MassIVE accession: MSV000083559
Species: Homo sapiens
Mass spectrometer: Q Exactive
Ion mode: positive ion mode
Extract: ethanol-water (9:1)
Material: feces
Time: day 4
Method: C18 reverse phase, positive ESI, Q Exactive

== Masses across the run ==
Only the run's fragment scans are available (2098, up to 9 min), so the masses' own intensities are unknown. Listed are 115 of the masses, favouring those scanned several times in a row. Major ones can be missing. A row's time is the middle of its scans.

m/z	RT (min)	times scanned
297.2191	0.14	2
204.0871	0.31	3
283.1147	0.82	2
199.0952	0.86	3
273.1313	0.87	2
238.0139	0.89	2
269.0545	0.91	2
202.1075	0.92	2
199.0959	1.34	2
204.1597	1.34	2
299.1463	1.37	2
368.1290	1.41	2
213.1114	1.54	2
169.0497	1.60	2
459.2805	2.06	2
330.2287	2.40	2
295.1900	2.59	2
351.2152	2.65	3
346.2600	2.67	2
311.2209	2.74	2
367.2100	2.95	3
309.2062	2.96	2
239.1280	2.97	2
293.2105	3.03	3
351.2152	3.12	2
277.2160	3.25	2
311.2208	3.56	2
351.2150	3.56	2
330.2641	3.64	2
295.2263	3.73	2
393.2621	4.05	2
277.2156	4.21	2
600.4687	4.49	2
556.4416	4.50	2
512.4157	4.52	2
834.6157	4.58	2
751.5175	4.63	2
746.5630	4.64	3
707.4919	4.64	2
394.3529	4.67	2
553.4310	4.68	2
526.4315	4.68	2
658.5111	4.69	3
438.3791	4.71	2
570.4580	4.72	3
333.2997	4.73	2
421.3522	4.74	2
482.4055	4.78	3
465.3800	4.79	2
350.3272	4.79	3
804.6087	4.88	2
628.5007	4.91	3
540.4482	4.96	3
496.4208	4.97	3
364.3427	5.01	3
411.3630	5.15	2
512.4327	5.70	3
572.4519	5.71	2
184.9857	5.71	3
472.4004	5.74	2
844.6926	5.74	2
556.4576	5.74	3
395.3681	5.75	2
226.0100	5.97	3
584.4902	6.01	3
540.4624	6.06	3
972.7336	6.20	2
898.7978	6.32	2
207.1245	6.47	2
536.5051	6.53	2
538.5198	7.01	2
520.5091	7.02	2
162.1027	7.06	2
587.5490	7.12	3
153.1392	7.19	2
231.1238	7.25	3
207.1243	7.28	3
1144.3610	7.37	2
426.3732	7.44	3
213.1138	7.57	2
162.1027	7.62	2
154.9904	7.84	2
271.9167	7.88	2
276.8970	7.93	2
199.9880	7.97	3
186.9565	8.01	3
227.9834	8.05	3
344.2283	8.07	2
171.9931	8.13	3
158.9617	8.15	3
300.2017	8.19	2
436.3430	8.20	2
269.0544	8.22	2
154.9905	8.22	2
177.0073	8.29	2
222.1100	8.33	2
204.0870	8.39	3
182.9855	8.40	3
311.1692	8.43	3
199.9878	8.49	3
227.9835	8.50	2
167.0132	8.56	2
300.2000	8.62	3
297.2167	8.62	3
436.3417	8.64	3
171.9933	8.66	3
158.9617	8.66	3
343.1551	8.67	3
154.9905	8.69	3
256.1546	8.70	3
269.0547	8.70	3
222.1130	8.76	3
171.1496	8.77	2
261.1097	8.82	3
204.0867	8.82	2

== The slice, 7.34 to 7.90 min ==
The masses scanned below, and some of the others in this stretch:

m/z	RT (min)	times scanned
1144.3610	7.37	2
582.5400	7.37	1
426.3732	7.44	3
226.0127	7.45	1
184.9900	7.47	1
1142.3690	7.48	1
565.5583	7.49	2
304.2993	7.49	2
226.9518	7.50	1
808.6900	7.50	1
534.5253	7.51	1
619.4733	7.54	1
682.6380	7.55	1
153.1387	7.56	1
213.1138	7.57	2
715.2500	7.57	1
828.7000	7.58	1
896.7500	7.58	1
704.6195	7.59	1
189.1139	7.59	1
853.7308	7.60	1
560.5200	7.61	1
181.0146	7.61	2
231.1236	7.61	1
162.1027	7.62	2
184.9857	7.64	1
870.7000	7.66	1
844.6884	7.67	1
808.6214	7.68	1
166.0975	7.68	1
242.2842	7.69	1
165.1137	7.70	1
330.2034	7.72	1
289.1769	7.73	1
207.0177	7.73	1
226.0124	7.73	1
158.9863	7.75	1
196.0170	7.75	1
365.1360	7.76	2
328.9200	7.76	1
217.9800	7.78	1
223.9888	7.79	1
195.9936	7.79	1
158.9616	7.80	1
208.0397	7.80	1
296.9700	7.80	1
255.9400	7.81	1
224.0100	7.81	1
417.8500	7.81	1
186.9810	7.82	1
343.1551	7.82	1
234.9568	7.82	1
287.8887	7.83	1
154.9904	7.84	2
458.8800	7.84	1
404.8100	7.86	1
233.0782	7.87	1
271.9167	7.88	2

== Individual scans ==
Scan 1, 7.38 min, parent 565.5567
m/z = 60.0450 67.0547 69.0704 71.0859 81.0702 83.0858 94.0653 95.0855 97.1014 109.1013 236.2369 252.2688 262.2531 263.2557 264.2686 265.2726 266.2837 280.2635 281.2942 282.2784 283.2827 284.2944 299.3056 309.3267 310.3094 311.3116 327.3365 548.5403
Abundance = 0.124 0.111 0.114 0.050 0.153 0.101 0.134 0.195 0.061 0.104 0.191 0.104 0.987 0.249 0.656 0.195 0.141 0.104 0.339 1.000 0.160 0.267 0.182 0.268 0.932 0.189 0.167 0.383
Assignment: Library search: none. No confident formula. By mass alone: 109.1013 C8H13+, 97.1014 C7H13+, 95.0855 C7H11+, 94.0653 C6H8N+, 83.0858 C6H11+, 81.0702 C6H9+, 69.0704 C5H9+, 67.0547 C5H7+, 60.0450 C2H6NO+.

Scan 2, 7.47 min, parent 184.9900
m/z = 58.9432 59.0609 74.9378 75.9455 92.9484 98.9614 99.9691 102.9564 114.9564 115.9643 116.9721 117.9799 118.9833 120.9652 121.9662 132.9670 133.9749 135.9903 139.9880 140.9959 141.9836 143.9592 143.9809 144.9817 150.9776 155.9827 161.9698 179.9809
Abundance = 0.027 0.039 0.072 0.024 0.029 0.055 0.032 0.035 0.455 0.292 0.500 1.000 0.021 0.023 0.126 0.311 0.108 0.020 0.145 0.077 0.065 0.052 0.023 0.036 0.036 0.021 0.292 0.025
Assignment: Likely inorganic or metal-containing ion. (p = 0.80)

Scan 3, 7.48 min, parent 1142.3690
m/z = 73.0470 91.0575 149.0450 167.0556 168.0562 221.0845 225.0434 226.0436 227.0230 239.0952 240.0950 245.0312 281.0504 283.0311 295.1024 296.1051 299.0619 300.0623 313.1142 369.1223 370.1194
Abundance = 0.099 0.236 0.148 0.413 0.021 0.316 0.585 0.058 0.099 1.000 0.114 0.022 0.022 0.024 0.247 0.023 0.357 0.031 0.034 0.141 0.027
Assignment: Likely siloxane background ion. (p = 0.95)

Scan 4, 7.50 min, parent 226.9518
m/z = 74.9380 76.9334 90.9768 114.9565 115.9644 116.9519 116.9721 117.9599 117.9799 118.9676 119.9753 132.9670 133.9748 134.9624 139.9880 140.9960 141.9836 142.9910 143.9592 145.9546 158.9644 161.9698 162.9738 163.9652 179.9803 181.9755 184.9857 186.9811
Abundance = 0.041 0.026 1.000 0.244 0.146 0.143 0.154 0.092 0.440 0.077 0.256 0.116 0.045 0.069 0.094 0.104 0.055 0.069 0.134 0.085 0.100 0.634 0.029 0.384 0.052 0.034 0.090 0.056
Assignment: Likely salt cluster ion. (p = 0.80)

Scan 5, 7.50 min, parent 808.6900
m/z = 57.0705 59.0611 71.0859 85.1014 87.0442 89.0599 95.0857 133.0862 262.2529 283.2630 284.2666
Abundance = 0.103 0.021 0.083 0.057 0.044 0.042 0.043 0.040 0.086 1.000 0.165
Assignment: Best ion formula, uncertain: C45H94NO10+. (p = 0.59).
Peaks: 57.0705 C4H9+; 71.0859 C5H11+; 85.1014 C6H13+; 87.0442 C4H7O2+; 95.0857 C7H11+; 262.2529 C18H32N+; 283.2630 C18H35O2+
Chance of each structure for C45H90O10 [M+NH4]+: 48% CCCCCCCCCCCCCCCC(=O)OCCOCCOCCOCCOCCOCCOCCOCCOCCCCCCCCCCCCC; 52% not listed

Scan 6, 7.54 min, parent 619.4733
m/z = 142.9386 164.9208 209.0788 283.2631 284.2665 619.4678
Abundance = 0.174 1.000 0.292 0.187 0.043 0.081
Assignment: Best ion formula, uncertain: C39H64NaO4+. Another ion of the same compound would help confirm this. Much of the strong signal is not assigned to this ion.

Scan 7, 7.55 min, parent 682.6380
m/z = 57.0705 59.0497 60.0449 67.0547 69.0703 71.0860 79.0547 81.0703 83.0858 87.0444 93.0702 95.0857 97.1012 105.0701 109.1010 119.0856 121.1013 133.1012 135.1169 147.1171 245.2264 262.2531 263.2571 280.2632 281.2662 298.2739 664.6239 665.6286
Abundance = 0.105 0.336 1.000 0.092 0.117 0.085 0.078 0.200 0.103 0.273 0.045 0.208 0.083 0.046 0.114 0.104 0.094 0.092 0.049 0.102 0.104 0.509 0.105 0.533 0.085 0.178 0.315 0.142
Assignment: Likely formula C42H83NO5 ([M+H]+, ion C42H84NO5+). (p = 0.98).
Peaks: 57.0705 C4H9+; 59.0497 C3H7O+; 60.0449 C2H6NO+; 67.0547 C5H7+; 69.0703 C5H9+; 71.0860 C5H11+; 79.0547 C6H7+; 81.0703 C6H9+; 83.0858 C6H11+; 87.0444 C4H7O2+; 93.0702 C7H9+; 95.0857 C7H11+; 97.1012 C7H13+; 105.0701 C8H9+; 109.1010 C8H13+; 119.0856 C9H11+; 121.1013 C9H13+; 133.1012 C10H13+; 135.1169 C10H15+; 147.1171 C11H15+; 245.2264 C18H29+; 262.2531 C18H32N+; 280.2632 C18H34NO+; 298.2739 C18H36NO2+; 664.6239 C42H82NO4+ loss of H2O

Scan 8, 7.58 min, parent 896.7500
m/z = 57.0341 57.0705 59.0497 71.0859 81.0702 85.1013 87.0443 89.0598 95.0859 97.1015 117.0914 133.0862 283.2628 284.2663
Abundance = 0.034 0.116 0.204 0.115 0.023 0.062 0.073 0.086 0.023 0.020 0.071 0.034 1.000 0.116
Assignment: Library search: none. No confident formula. By mass alone: 89.0598 C4H9O2+, 87.0443 C4H7O2+, 85.1013 C6H13+, 71.0859 C5H11+, 59.0497 C3H7O+, 57.0705 C4H9+.

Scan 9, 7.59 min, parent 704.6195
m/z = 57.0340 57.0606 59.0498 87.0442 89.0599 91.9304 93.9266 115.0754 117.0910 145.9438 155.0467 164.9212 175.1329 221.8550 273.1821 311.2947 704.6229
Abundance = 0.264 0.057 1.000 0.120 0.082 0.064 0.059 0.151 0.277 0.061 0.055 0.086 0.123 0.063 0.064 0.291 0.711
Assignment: Appears at about the same time as scan 7, and the two masses fit one molecule, C42H83NO5, as [M+H]+ there and [M+Na]+ here. Likely the lipid Cer 42:1;O4 (C42H83NO5, [M+Na]+). Another ion of the same compound would help confirm this. (p = 0.72).
Peaks: 57.0340 C3H5O+; 59.0498 C3H7O+; 87.0442 C4H7O2+; 115.0754 C6H11O2+; 117.0910 C6H13O2+; 175.1329 C9H19O3+; 311.2947 C20H39O2+; 704.6229 C42H83NNaO5+ precursor

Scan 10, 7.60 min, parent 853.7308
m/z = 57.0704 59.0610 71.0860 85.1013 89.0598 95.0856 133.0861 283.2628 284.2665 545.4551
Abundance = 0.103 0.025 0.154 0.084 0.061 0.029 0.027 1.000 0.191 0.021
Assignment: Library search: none. No confident formula. By mass alone: 89.0598 C4H9O2+, 85.1013 C6H13+, 71.0860 C5H11+, 57.0704 C4H9+.

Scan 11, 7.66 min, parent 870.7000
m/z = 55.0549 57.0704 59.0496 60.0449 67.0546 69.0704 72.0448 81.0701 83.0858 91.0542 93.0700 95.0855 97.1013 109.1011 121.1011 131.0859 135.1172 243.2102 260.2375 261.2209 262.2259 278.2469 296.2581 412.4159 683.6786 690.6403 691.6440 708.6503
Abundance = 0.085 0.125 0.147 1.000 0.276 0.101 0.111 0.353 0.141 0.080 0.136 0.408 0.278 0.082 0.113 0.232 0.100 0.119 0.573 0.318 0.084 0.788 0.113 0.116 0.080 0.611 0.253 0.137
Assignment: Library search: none. No confident formula. Mass differences fit C6H10O5 to 708.6503, C6H12O6 to 690.6403. By mass alone: 135.1172 C10H15+, 131.0859 C10H11+, 121.1011 C9H13+, 109.1011 C8H13+, 97.1013 C7H13+, 95.0855 C7H11+, 93.0700 C7H9+, 91.0542 C7H7+, 83.0858 C6H11+, 81.0701 C6H9+, 72.0448 C3H6NO+, 69.0704 C5H9+, 67.0546 C5H7+, 60.0449 C2H6NO+, 59.0496 C3H7O+, 57.0704 C4H9+, 55.0549 C4H7+.

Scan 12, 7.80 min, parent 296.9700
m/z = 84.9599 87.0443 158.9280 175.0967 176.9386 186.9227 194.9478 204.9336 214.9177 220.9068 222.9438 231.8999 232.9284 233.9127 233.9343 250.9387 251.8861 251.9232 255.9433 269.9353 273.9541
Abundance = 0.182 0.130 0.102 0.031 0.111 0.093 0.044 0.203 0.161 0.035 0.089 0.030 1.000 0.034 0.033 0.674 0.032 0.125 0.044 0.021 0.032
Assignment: Likely inorganic or metal-containing ion. (p = 0.80)

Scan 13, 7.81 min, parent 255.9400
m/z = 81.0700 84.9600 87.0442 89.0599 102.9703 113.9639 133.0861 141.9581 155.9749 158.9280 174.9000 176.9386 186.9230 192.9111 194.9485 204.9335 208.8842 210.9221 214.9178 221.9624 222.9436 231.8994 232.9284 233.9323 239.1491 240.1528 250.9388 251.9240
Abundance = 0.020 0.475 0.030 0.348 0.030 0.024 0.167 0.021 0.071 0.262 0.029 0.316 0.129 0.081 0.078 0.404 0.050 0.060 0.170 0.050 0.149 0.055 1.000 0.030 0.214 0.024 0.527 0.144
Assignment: Likely inorganic or metal-containing ion. (p = 0.80)

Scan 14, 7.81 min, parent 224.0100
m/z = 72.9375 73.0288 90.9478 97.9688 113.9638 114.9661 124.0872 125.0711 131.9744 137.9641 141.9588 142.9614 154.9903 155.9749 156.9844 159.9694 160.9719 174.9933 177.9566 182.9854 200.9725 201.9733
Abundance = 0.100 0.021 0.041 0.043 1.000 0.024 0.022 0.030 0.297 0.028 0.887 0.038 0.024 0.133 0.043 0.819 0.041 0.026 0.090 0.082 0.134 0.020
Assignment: Likely inorganic or metal-containing ion. (p = 0.80)

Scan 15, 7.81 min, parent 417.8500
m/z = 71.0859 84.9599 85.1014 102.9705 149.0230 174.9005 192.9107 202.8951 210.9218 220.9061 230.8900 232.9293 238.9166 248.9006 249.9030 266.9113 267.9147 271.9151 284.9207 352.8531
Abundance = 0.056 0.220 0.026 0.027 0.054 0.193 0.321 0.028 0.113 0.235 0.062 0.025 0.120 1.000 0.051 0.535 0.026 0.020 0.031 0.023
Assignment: Likely inorganic or metal-containing ion. (p = 0.80)

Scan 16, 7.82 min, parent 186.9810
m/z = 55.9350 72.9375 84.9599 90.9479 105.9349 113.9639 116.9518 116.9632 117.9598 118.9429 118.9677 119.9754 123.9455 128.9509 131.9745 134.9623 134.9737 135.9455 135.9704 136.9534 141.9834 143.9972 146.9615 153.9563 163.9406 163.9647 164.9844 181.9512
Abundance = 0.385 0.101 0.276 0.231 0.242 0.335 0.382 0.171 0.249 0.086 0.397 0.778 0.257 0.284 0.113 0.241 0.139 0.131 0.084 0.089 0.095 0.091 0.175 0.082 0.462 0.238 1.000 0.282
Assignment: Likely inorganic or metal-containing ion. (p = 0.80)

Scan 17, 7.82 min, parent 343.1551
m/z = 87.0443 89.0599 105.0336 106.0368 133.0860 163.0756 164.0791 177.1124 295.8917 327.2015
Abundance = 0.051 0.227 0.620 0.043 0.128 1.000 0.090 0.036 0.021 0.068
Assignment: Tentatively Di(propylene glycol) dibenzoate, CC(COCC(C)OC(=O)c1ccccc1)OC(=O)c1ccccc1 (C20H22O5, [M+H]+). (p = 0.59). Likely class: Benzene and substituted derivatives.
Peaks: 87.0443 C4H7O2+; 105.0336 C7H5O+; 163.0756 C10H11O2+
Chance of each structure for C20H22O5 [M+H]+: 59% Di(propylene glycol) dibenzoate, CC(COCC(C)OC(=O)c1ccccc1)OC(=O)c1ccccc1; 11% 2-(2-benzoyloxypropoxy)propyl benzoate, CC(COC(=O)c1ccccc1)OCC(C)OC(=O)c1ccccc1; 10% 3-(3-benzoyloxypropoxy)propyl benzoate, O=C(OCCCOCCCOC(=O)c1ccccc1)c1ccccc1; 9% 2-(1-benzoyloxypropan-2-yloxy)propyl benzoate, CC(COC(=O)c1ccccc1)OC(C)COC(=O)c1ccccc1; 11% not listed

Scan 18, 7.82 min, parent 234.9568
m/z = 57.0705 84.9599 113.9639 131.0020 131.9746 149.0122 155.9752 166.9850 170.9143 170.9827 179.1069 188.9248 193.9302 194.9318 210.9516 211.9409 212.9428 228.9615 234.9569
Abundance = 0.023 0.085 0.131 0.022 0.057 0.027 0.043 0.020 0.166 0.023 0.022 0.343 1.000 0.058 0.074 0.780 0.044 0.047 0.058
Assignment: Likely inorganic or metal-containing ion. (p = 0.80)

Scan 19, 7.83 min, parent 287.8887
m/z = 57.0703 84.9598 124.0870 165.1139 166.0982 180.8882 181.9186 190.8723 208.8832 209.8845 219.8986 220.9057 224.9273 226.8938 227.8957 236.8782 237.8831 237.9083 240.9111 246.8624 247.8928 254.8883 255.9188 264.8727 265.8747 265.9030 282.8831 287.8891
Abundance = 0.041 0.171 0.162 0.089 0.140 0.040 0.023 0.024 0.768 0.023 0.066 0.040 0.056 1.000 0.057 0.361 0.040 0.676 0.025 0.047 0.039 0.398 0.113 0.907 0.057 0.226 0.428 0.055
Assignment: Likely inorganic or metal-containing ion. (p = 0.80)

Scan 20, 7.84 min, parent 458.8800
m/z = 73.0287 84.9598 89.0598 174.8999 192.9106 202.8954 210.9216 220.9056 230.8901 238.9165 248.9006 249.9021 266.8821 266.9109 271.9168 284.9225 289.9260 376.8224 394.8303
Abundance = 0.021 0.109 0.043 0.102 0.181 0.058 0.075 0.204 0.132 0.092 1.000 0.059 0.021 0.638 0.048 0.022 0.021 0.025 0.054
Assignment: Likely inorganic or metal-containing ion. (p = 0.80)

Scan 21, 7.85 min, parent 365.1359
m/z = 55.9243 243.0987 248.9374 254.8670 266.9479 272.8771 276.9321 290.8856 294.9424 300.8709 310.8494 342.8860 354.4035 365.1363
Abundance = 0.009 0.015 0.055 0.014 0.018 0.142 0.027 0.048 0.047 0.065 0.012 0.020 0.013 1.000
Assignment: Composition C20H22NaO5+; not identified further. Another ion of the same compound would help confirm this.

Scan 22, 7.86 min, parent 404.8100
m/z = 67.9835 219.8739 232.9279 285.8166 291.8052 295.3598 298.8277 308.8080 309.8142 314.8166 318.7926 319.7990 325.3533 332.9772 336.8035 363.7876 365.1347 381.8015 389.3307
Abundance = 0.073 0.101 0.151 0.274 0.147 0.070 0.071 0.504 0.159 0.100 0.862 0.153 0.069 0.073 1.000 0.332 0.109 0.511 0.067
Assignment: Likely inorganic or metal-containing ion. (p = 0.80)

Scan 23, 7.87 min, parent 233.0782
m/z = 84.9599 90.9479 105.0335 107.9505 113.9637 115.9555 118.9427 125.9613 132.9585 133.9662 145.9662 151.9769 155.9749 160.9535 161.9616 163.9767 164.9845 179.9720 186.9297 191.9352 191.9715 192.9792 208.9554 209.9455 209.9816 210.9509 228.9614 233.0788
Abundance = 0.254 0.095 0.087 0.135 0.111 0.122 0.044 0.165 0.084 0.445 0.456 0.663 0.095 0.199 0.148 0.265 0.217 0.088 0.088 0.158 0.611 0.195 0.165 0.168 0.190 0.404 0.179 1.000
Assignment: Composition C11H14NaO4+; not identified further. Another ion of the same compound would help confirm this. Much of the strong signal is not assigned to this ion.

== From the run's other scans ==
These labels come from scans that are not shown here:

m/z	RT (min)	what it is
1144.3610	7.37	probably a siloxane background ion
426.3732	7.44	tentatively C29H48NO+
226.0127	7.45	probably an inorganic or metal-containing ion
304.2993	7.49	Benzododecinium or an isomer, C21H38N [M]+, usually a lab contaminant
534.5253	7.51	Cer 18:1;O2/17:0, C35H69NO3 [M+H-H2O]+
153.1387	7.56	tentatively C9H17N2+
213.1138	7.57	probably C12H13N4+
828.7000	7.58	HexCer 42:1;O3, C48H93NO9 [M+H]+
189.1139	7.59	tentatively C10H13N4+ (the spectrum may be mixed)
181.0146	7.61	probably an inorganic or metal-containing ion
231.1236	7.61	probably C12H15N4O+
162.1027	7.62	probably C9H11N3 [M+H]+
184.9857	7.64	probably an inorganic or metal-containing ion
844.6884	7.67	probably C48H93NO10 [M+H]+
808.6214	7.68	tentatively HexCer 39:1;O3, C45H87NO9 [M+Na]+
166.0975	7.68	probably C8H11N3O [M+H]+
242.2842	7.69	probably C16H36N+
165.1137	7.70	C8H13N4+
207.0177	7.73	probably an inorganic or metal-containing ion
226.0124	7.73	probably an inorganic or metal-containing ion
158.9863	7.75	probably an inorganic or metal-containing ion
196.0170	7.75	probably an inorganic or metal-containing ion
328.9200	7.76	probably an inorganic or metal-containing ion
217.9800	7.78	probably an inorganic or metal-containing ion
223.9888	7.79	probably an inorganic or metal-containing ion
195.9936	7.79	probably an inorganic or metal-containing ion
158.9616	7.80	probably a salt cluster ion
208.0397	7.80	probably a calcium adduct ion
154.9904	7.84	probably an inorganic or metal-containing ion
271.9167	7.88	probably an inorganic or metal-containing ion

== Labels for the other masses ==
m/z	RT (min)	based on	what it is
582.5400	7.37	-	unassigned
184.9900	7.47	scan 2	probably an inorganic or metal-containing ion
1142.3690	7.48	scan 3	probably a siloxane background ion
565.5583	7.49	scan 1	unassigned
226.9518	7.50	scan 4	probably a salt cluster ion
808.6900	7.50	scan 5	tentatively C45H94NO10+
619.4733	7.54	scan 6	tentatively C39H64NaO4+ (the spectrum may be mixed)
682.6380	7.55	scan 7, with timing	probably [M+H]+ of the molecule that gives 704.6195 (likely Cer 42:1;O4)
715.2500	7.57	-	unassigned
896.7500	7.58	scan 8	unassigned
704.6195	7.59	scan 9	likely Cer 42:1;O4, C42H83NO5 [M+Na]+
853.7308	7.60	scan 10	unassigned
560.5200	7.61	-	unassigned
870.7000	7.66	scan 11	unassigned
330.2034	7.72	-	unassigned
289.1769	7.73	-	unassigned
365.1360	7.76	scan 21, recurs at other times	probably C20H22NaO5+ (perhaps background, or a peak's tail)
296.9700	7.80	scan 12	probably an inorganic or metal-containing ion
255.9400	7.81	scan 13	probably an inorganic or metal-containing ion
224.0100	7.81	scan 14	probably an inorganic or metal-containing ion
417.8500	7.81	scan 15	probably an inorganic or metal-containing ion
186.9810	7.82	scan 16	probably an inorganic or metal-containing ion
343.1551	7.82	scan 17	tentatively Di(propylene glycol) dibenzoate, C20H22O5 [M+H]+, usually a lab contaminant
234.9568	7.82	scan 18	probably an inorganic or metal-containing ion
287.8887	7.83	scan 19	probably an inorganic or metal-containing ion
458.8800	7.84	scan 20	probably an inorganic or metal-containing ion
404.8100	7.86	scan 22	probably an inorganic or metal-containing ion
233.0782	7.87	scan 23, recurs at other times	probably C11H14NaO4+ (the spectrum may be mixed) (perhaps background, or a peak's tail)

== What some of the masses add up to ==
- At 7.59 min, 2 masses probably come from one molecule, likely Cer 42:1;O4 (C42H83NO5): 704.6195 [M+Na]+ and 682.6380 [M+H]+.